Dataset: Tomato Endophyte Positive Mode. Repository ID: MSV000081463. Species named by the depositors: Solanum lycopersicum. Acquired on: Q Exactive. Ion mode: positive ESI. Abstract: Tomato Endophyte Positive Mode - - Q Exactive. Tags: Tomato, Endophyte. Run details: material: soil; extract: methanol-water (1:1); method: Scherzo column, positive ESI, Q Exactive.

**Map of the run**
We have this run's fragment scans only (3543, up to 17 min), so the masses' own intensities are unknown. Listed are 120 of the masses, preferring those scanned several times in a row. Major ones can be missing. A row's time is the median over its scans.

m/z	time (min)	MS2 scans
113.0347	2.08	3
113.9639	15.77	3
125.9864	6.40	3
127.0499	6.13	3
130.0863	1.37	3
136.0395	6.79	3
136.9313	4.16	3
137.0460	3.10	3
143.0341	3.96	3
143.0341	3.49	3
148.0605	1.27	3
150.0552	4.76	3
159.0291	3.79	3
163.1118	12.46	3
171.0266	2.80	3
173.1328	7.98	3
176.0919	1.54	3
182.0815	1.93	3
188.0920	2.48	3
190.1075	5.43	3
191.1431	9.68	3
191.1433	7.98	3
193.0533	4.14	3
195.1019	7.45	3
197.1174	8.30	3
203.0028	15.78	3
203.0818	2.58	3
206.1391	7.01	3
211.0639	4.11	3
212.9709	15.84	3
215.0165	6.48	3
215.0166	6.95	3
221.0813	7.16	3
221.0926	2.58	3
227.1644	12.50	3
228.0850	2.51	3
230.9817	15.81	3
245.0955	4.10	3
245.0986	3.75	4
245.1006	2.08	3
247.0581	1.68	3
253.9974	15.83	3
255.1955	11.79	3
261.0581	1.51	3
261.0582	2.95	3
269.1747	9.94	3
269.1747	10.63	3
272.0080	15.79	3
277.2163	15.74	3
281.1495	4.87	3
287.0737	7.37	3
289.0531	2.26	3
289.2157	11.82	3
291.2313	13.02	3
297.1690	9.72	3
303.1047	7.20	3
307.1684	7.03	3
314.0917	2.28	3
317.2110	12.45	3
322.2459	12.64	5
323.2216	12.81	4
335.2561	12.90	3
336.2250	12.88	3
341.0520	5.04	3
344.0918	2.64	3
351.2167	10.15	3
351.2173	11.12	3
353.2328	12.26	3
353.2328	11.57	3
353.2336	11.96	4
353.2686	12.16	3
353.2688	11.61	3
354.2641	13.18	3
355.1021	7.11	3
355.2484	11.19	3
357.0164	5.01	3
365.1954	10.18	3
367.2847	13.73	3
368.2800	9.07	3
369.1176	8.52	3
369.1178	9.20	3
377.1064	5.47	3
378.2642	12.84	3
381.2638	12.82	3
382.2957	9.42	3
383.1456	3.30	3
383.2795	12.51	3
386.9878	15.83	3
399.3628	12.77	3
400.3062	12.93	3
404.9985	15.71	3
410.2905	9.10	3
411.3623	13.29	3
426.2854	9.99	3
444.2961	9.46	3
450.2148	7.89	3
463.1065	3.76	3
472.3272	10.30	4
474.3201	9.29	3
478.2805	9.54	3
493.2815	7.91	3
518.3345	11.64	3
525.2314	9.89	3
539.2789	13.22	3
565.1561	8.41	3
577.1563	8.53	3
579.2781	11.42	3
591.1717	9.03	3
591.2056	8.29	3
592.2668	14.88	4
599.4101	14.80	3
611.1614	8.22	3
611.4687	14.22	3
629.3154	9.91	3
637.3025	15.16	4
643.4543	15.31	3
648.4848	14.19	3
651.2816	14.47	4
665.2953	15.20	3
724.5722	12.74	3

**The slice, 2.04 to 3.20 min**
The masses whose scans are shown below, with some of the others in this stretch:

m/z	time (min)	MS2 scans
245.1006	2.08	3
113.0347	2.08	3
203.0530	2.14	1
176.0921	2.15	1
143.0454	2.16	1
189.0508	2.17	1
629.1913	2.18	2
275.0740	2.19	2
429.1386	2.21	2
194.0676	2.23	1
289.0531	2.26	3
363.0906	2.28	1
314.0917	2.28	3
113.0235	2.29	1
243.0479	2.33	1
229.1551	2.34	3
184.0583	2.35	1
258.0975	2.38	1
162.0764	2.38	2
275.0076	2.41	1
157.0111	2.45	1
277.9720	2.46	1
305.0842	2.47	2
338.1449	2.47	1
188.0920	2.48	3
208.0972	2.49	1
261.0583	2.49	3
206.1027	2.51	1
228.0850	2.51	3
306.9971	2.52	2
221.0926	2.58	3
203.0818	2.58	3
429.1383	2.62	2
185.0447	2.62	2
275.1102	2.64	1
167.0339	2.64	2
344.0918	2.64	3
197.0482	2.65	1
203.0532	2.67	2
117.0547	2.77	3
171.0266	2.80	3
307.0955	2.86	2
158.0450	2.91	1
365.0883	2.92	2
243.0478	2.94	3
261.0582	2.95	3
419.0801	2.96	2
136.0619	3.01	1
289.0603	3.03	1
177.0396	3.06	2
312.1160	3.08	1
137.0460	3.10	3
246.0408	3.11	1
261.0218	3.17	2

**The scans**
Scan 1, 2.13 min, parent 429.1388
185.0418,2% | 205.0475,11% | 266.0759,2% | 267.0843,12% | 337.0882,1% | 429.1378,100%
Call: Tentatively COc1cc(C(O)C(O)CO)cc(OC)c1OC1OC(CO)C(O)C(O)C1O or a related isomer (C17H26O11, [M+Na]+). Likely class: Organooxygen compounds.
Peak assignments: 185.0418: C6H10NaO5+; 205.0475: C9H10NaO4+; 266.0759: C11H15NaO6+•; 267.0843: C11H16NaO6+; 337.0882: C14H18NaO8+ loss of C3H8O3; 429.1378: C17H26NaO11+ precursor

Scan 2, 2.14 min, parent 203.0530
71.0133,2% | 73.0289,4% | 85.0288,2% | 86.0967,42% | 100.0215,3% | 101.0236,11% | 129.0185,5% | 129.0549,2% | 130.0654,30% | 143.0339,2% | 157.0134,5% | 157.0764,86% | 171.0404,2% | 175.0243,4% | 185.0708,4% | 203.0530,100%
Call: Small ions: 157.0764 C10H9N2+, 130.0654 C9H8N+. Commonly read as 130.0654 (indole methylene), though other structures fit.

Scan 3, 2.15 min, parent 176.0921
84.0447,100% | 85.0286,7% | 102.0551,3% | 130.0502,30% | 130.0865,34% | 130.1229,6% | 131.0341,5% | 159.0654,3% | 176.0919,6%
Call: Likely Poly(gamma-ethyl L-glutamate), CCOC(=O)CCC(N)C(=O)O (C7H13NO4, [M+H]+). Likely class: Carboxylic acids and derivatives.
Structure candidates for C7H13NO4 [M+H]+, most likely first: Poly(gamma-ethyl L-glutamate), CCOC(=O)CCC(N)C(=O)O, p=77%; not listed, p=23%
Peak assignments: 84.0447: C4H6NO+ loss of C3H8O3; 85.0286: C4H5O2+ loss of C3H9NO2; 130.0502: C5H8NO3+ loss of C2H6O; 130.0865: C6H12NO2+ loss of CH2O2; 131.0341: C5H7O4+ loss of C2H7N; 176.0919: C7H14NO4+ precursor

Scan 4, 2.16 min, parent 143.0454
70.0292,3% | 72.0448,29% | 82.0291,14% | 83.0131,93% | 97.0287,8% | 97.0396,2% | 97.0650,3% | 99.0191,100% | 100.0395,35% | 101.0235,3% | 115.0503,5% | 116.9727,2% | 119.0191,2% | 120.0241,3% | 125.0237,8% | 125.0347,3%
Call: Ion formula C5H7N2O3+; adduct and structure open. Possibly formed in the source.
Peak assignments: 72.0448: C3H6NO+ loss of C2HNO2; 82.0291: C4H4NO+ loss of CH3NO2; 83.0131: C4H3O2+ loss of CH4N2O; 99.0191: C3H3N2O2+ loss of C2H4O; 100.0395: C4H6NO2+ loss of HNCO; 115.0503: C4H7N2O2+ loss of CO

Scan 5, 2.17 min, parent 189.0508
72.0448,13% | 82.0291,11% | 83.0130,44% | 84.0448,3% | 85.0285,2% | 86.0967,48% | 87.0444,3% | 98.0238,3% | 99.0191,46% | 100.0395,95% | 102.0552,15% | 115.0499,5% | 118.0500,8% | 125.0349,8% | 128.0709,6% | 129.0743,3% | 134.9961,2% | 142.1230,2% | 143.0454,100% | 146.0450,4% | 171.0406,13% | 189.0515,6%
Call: C6H9N2O5+; most likely C6H8N2O5 as [M+H]+. No structure assigned.
Structure candidates for C6H8N2O5 [M+H]+, most likely first: O=C1NC(=O)C(CC(O)C(=O)O)N1 (in silico), p=18%; not listed, p=82%
Peak assignments: 72.0448: C3H6NO+; 82.0291: C4H4NO+; 83.0130: C4H3O2+; 99.0191: C3H3N2O2+ loss of C3H6O3; 100.0395: C4H6NO2+ loss of C2H3NO3; 102.0552: C4H8NO2+ loss of C2HNO3; 115.0499: C4H7N2O2+ loss of C2H2O3; 118.0500: C4H8NO3+ loss of C2HNO2; 125.0349: C5H5N2O2+ loss of CH2O2 + H2O; 143.0454: C5H7N2O3+ loss of CH2O2; 171.0406: C6H7N2O4+ loss of H2O; 189.0515: C6H9N2O5+ precursor

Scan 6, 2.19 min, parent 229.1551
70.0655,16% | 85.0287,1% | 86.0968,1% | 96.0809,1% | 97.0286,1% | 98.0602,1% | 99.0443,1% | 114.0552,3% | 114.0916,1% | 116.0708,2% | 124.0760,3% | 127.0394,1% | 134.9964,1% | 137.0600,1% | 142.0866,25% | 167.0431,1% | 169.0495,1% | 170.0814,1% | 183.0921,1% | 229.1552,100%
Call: Tentatively Tmap, CC(C(=O)N1CCCC1C(=O)[O-])[N+](C)(C)C (C11H21N2O3, [M]+). Likely class: Carboxylic acids and derivatives.
Structure candidates for C11H20N2O3 [M]+, most likely first: Tmap, CC(C(=O)N1CCCC1C(=O)[O-])[N+](C)(C)C, p=68%; not listed, p=32%
Peak assignments: 70.0655: C4H8N+; 97.0286: C5H5O2+; 114.0552: C5H8NO2+; 114.0916: C6H12NO+; 116.0708: C5H10NO2+; 124.0760: C7H10NO+; 127.0394: C6H7O3+; 142.0866: C7H12NO2+ loss of C4H9NO; 170.0814: C8H12NO3+ loss of C3H9N; 229.1552: C11H21N2O3+ precursor

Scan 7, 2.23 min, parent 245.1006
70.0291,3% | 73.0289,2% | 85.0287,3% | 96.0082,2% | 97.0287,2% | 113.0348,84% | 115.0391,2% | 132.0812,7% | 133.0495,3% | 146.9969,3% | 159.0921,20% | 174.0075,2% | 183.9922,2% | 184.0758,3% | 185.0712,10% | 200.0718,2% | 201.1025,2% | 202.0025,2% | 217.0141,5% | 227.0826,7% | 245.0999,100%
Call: Small ions: 113.0348 C4H5N2O2+.

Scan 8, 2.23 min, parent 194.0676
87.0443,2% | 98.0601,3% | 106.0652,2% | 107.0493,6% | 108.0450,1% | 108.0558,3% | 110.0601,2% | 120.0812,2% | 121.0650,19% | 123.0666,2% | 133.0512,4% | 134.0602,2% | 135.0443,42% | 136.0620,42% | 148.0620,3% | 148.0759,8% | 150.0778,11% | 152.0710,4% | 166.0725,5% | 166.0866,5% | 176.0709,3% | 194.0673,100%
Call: Ion formula probably C7H8N5O2+.

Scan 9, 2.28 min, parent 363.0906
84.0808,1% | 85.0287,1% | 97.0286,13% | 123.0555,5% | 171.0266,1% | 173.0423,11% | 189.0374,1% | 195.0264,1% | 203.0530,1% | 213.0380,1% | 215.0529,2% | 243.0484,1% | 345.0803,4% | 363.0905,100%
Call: Ion formula probably C12H20NaO11+. This ion alone may not settle the call.
Peak assignments: 85.0287: C4H5O2+; 97.0286: C5H5O2+; 171.0266: C5H8NaO5+; 173.0423: C5H10NaO5+; 189.0374: C5H10NaO6+; 213.0380: C7H10NaO6+; 215.0529: C7H12NaO6+; 243.0484: C8H12NaO7+; 345.0803: C12H18NaO10+ loss of H2O; 363.0905: C12H20NaO11+ precursor

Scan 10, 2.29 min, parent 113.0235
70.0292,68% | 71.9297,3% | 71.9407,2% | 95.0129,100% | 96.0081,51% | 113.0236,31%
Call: Tentatively 2-Furoic acid, O=C(O)c1ccco1 (C5H4O3, [M+H]+).

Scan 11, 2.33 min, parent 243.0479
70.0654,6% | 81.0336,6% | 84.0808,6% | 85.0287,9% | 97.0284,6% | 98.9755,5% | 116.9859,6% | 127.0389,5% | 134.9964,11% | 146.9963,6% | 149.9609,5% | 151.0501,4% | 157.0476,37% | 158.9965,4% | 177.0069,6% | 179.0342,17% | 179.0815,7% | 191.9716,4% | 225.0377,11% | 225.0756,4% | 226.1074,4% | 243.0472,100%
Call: Mass differences fit H2O to 225.0377, C3H2O3 to 157.0476. Small ions: 85.0287 C4H5O2+, 81.0336 C5H5O+.

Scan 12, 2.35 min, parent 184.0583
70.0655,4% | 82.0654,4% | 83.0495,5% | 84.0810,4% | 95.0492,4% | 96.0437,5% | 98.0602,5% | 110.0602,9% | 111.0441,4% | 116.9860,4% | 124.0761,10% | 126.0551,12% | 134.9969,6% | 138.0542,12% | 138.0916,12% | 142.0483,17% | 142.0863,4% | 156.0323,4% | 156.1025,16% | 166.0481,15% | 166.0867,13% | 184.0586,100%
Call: C6H11NNaO4+; most likely C6H11NO4 as [M+Na]+. No structure assigned.
Peak assignments: 70.0655: C4H8N+; 82.0654: C5H8N+; 83.0495: C5H7O+; 95.0492: C6H7O+; 96.0437: C5H6NO+; 98.0602: C5H8NO+ loss of CH3NaO3; 110.0602: C6H8NO+; 111.0441: C6H7O2+; 126.0551: C6H8NO2+; 142.0483: C4H9NNaO3+ loss of C2H2O; 166.0481: C6H9NNaO3+ loss of H2O; 184.0586: C6H11NNaO4+ precursor

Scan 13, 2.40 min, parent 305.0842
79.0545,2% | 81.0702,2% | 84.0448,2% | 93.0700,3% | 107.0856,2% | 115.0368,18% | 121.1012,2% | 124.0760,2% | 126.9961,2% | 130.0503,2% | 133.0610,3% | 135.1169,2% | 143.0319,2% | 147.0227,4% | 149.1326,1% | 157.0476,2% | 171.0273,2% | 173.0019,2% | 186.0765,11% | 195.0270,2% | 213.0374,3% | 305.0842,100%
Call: C10H18NaO9+; most likely C10H18O9 as [M+Na]+. No structure assigned.
Peak assignments: 79.0545: C6H7+; 81.0702: C6H9+; 93.0700: C7H9+; 107.0856: C8H11+; 115.0368: C3H8NaO3+; 143.0319: C4H8NaO4+; 157.0476: C5H10NaO4+; 171.0273: C5H8NaO5+; 213.0374: C7H10NaO6+ loss of C3H8O3; 305.0842: C10H18NaO9+ precursor

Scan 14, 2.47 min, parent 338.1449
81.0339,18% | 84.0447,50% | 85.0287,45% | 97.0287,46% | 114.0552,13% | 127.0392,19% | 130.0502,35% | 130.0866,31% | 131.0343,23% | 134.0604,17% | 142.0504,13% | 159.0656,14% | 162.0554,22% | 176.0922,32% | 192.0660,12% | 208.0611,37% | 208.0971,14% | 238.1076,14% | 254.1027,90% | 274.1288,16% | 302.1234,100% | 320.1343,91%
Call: C13H24NO9+; most likely C13H23NO9 as [M+H]+. No structure assigned. Likely class: Carboxylic acids and derivatives.
Structure candidates for C13H23NO9 [M+H]+, most likely first: CCOC(=O)CCC(NCC(=O)C(O)C(O)C(O)CO)C(=O)O (in silico), p=15%; not listed, p=85%
Peak assignments: 81.0339: C5H5O+; 84.0447: C4H6NO+; 85.0287: C4H5O2+; 97.0287: C5H5O2+; 114.0552: C5H8NO2+; 127.0392: C6H7O3+; 130.0502: C5H8NO3+; 130.0866: C6H12NO2+; 131.0343: C5H7O4+; 134.0604: C8H8NO+; 142.0504: C6H8NO3+; 159.0656: C7H11O4+; 162.0554: C9H8NO2+; 176.0922: C7H14NO4+; 192.0660: C10H10NO3+; 208.0611: C10H10NO4+; 208.0971: C11H14NO3+; 238.1076: C12H16NO4+; 254.1027: C12H16NO5+; 274.1288: C12H20NO6+ loss of CH2O2 + H2O; 302.1234: C13H20NO7+ loss of 2 H2O; 320.1343: C13H22NO8+ loss of H2O

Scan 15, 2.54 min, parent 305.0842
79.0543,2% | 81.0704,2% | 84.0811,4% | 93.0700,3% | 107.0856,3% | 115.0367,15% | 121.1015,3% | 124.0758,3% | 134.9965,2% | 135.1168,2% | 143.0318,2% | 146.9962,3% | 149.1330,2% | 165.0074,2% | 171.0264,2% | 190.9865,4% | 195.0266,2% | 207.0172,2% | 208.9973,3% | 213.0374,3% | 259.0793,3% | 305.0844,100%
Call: Mass differences fit CH2O2 to 259.0793, C6H10O5 to 143.0318. Small ions: 135.1168 C10H15+, 124.0758 C7H10NO+, 121.1015 C9H13+, 107.0856 C8H11+, 93.0700 C7H9+, 84.0811 C5H10N+, 81.0704 C6H9+, 79.0543 C6H7+. Commonly read as 84.0811 (lysine or pipecolate immonium), though other structures fit.

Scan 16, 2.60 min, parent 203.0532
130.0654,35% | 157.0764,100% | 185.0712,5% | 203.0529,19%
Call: Small ions: 157.0764 C10H9N2+, 130.0654 C9H8N+. Commonly read as 130.0654 (indole methylene), though other structures fit.

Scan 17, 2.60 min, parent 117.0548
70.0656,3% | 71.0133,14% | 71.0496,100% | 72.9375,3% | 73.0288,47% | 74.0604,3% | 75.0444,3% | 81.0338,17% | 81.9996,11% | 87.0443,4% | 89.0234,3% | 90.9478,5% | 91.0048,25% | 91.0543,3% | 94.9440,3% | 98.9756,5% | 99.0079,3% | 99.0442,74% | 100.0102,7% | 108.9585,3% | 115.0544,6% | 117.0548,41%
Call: C5H9O3+; most likely C5H8O3 as [M+H]+. No structure assigned.
Peak assignments: 71.0133: C3H3O2+ loss of C2H6O; 71.0496: C4H7O+ loss of CH2O2; 73.0288: C3H5O2+ loss of C2H4O; 81.0338: C5H5O+ loss of 2 H2O; 87.0443: C4H7O2+ loss of CH2O; 99.0442: C5H7O2+ loss of H2O; 117.0548: C5H9O3+ precursor

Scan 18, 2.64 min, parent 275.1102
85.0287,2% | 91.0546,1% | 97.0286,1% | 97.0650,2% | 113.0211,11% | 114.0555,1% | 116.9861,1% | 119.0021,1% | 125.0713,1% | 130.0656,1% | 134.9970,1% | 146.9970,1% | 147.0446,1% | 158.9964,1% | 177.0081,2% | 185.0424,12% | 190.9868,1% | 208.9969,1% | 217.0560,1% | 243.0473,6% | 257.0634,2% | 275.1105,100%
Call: C10H20NaO7+; most likely C10H20O7 as [M+Na]+. No structure assigned. This ion alone may not settle the call.
Peak assignments: 85.0287: C4H5O2+; 91.0546: C7H7+; 97.0286: C5H5O2+; 97.0650: C6H9O+; 113.0211: C3H6NaO3+; 147.0446: C9H7O2+; 185.0424: C6H10NaO5+ loss of C4H10O2; 275.1105: C10H20NaO7+ precursor

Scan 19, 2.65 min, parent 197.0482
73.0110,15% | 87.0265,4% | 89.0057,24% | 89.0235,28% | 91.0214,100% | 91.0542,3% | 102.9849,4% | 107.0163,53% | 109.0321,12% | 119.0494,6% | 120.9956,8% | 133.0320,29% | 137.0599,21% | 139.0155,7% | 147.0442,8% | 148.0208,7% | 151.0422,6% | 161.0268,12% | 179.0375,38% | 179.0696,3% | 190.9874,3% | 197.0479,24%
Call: C6H13O5S+; most likely C6H12O5S as [M+H]+. No structure assigned.
Structure candidates for C6H12O5S [M+H]+, most likely first: O=C(O)C(O)CSCC(O)CO (in silico), p=17%; not listed, p=83%
Peak assignments: 73.0110: C3H5S+; 89.0057: C3H5OS+; 89.0235: C3H5O3+; 91.0214: C3H7OS+; 107.0163: C3H7O2S+ loss of C3H6O3; 109.0321: C3H9O2S+ loss of C3H4O3; 120.9956: C3H5O3S+ loss of C3H8O2; 133.0320: C5H9O2S+ loss of CH2O2 + H2O; 151.0422: C5H11O3S+ loss of CH2O2; 161.0268: C6H9O3S+ loss of 2 H2O; 179.0375: C6H11O4S+ loss of H2O; 197.0479: C6H13O5S+ precursor

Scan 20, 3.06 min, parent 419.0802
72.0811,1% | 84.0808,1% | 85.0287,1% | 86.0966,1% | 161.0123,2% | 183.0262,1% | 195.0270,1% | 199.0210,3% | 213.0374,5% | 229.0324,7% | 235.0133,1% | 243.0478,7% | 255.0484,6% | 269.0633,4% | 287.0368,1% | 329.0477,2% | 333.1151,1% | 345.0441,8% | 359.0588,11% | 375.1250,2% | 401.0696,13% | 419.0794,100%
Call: C14H20NaO13+; most likely C14H20O13 as [M+Na]+. No structure assigned.
Peak assignments: 85.0287: C4H5O2+; 183.0262: C6H8NaO5+; 195.0270: C7H8NaO5+; 199.0210: C6H8NaO6+; 213.0374: C7H10NaO6+; 229.0324: C7H10NaO7+; 243.0478: C8H12NaO7+; 255.0484: C9H12NaO7+; 269.0633: C10H14NaO7+; 287.0368: C9H12NaO9+; 329.0477: C11H14NaO10+ loss of C3H6O3; 359.0588: C12H16NaO11+ loss of C2H4O2; 401.0696: C14H18NaO12+ loss of H2O; 419.0794: C14H20NaO13+ precursor

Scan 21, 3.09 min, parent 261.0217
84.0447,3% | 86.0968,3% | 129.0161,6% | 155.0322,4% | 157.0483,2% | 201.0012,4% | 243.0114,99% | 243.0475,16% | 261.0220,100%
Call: C7H10NaO9+; most likely C7H10O9 as [M+Na]+. No structure assigned.
Peak assignments: 129.0161: C3H6NaO4+; 243.0114: C7H8NaO8+ loss of H2O; 261.0220: C7H10NaO9+ precursor

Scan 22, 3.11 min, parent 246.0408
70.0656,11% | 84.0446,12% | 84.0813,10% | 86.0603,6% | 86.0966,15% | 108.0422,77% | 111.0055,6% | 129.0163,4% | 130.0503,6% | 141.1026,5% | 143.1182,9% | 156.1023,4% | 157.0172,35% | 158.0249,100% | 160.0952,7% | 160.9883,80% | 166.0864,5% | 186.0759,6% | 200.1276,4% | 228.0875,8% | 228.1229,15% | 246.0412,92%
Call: C7H13NNaO5S+; most likely C7H13NO5S as [M+Na]+. No structure assigned.
Peak assignments: 70.0656: C4H8N+; 84.0446: C4H6NO+; 84.0813: C5H10N+; 86.0603: C4H8NO+; 86.0966: C5H12N+; 108.0422: C4H7NNaO+; 111.0055: C3H4NaO3+; 129.0163: C3H6NaO4+; 130.0503: C5H8NO3+; 157.0172: C3H9O5S+ loss of C4H4NNa; 158.0249: C4H9NNaO2S+ loss of C3H4O3; 160.9883: C3H6NaO4S+ loss of C4H7NO; 246.0412: C7H13NNaO5S+ precursor

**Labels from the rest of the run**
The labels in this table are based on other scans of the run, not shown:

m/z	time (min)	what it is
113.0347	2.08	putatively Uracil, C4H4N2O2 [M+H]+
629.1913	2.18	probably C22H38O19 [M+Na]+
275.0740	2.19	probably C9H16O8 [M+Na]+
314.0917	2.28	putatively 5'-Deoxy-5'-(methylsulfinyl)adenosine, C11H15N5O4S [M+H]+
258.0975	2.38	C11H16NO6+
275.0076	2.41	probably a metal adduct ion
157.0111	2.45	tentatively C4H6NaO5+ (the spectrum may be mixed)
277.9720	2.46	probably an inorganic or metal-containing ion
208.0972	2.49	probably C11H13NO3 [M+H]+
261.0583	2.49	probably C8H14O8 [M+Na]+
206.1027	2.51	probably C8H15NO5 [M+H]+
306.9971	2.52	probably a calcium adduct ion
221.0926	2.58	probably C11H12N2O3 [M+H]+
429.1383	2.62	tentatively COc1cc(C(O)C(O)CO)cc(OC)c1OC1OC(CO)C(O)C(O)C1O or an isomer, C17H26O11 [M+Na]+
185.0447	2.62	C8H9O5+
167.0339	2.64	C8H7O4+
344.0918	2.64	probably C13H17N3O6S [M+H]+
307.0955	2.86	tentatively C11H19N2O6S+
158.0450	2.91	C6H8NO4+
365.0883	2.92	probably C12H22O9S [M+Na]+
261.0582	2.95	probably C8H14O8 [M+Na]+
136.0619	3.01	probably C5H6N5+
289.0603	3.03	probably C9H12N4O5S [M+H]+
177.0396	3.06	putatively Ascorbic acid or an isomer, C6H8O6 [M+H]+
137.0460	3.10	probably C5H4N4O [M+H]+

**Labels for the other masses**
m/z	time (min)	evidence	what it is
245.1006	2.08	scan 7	unassigned
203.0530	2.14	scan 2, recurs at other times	unassigned (perhaps background, or a peak's tail)
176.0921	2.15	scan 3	likely Poly(gamma-ethyl L-glutamate), C7H13NO4 [M+H]+
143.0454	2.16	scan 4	C5H7N2O3+
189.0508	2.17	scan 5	probably C6H8N2O5 [M+H]+
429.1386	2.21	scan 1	tentatively COc1cc(C(O)C(O)CO)cc(OC)c1OC1OC(CO)C(O)C(O)C1O or an isomer, C17H26O11 [M+Na]+
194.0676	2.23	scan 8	tentatively C7H8N5O2+
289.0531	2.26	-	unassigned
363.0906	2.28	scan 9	tentatively C12H20NaO11+
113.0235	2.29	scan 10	tentatively 2-Furoic acid, C5H4O3 [M+H]+
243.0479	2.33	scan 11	unassigned
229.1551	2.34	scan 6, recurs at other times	tentatively Tmap, C11H21N2O3 [M]+ (perhaps background, or a peak's tail)
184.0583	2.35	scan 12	probably C6H11NO4 [M+Na]+
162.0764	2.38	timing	probably [M+H]+ of the molecule that gives 184.0583 (C6H11NO4)
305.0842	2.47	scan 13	probably C10H18O9 [M+Na]+
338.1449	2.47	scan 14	probably C13H23NO9 [M+H]+
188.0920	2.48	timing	probably [M+H-H2O]+ of the molecule that gives 206.1027 (C8H15NO5)
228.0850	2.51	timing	probably [M+Na]+ of the molecule that gives 206.1027 (C8H15NO5)
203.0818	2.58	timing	probably [M+H-H2O]+ of the molecule that gives 221.0926 (C11H12N2O3)
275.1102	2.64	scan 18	probably C10H20O7 [M+Na]+
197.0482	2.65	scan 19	probably C6H12O5S [M+H]+
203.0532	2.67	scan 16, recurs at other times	unassigned (perhaps background, or a peak's tail)
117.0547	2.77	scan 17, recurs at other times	probably C5H8O3 [M+H]+ (perhaps background, or a peak's tail)
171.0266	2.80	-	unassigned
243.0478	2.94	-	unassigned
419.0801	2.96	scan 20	probably C14H20O13 [M+Na]+
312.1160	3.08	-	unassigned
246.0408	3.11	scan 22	probably C7H13NO5S [M+Na]+
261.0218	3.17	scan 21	probably C7H10O9 [M+Na]+

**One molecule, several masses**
- At 2.35 min, 2 masses probably come from one molecule, C6H11NO4: 184.0583 [M+Na]+ and 162.0764 [M+H]+.
- At 2.51 min, 3 masses probably come from one molecule, C8H15NO5: 206.1027 [M+H]+, 228.0850 [M+Na]+ and 188.0920 [M+H-H2O]+.
- At 2.58 min, 2 masses probably come from one molecule, C11H12N2O3: 221.0926 [M+H]+ and 203.0818 [M+H-H2O]+.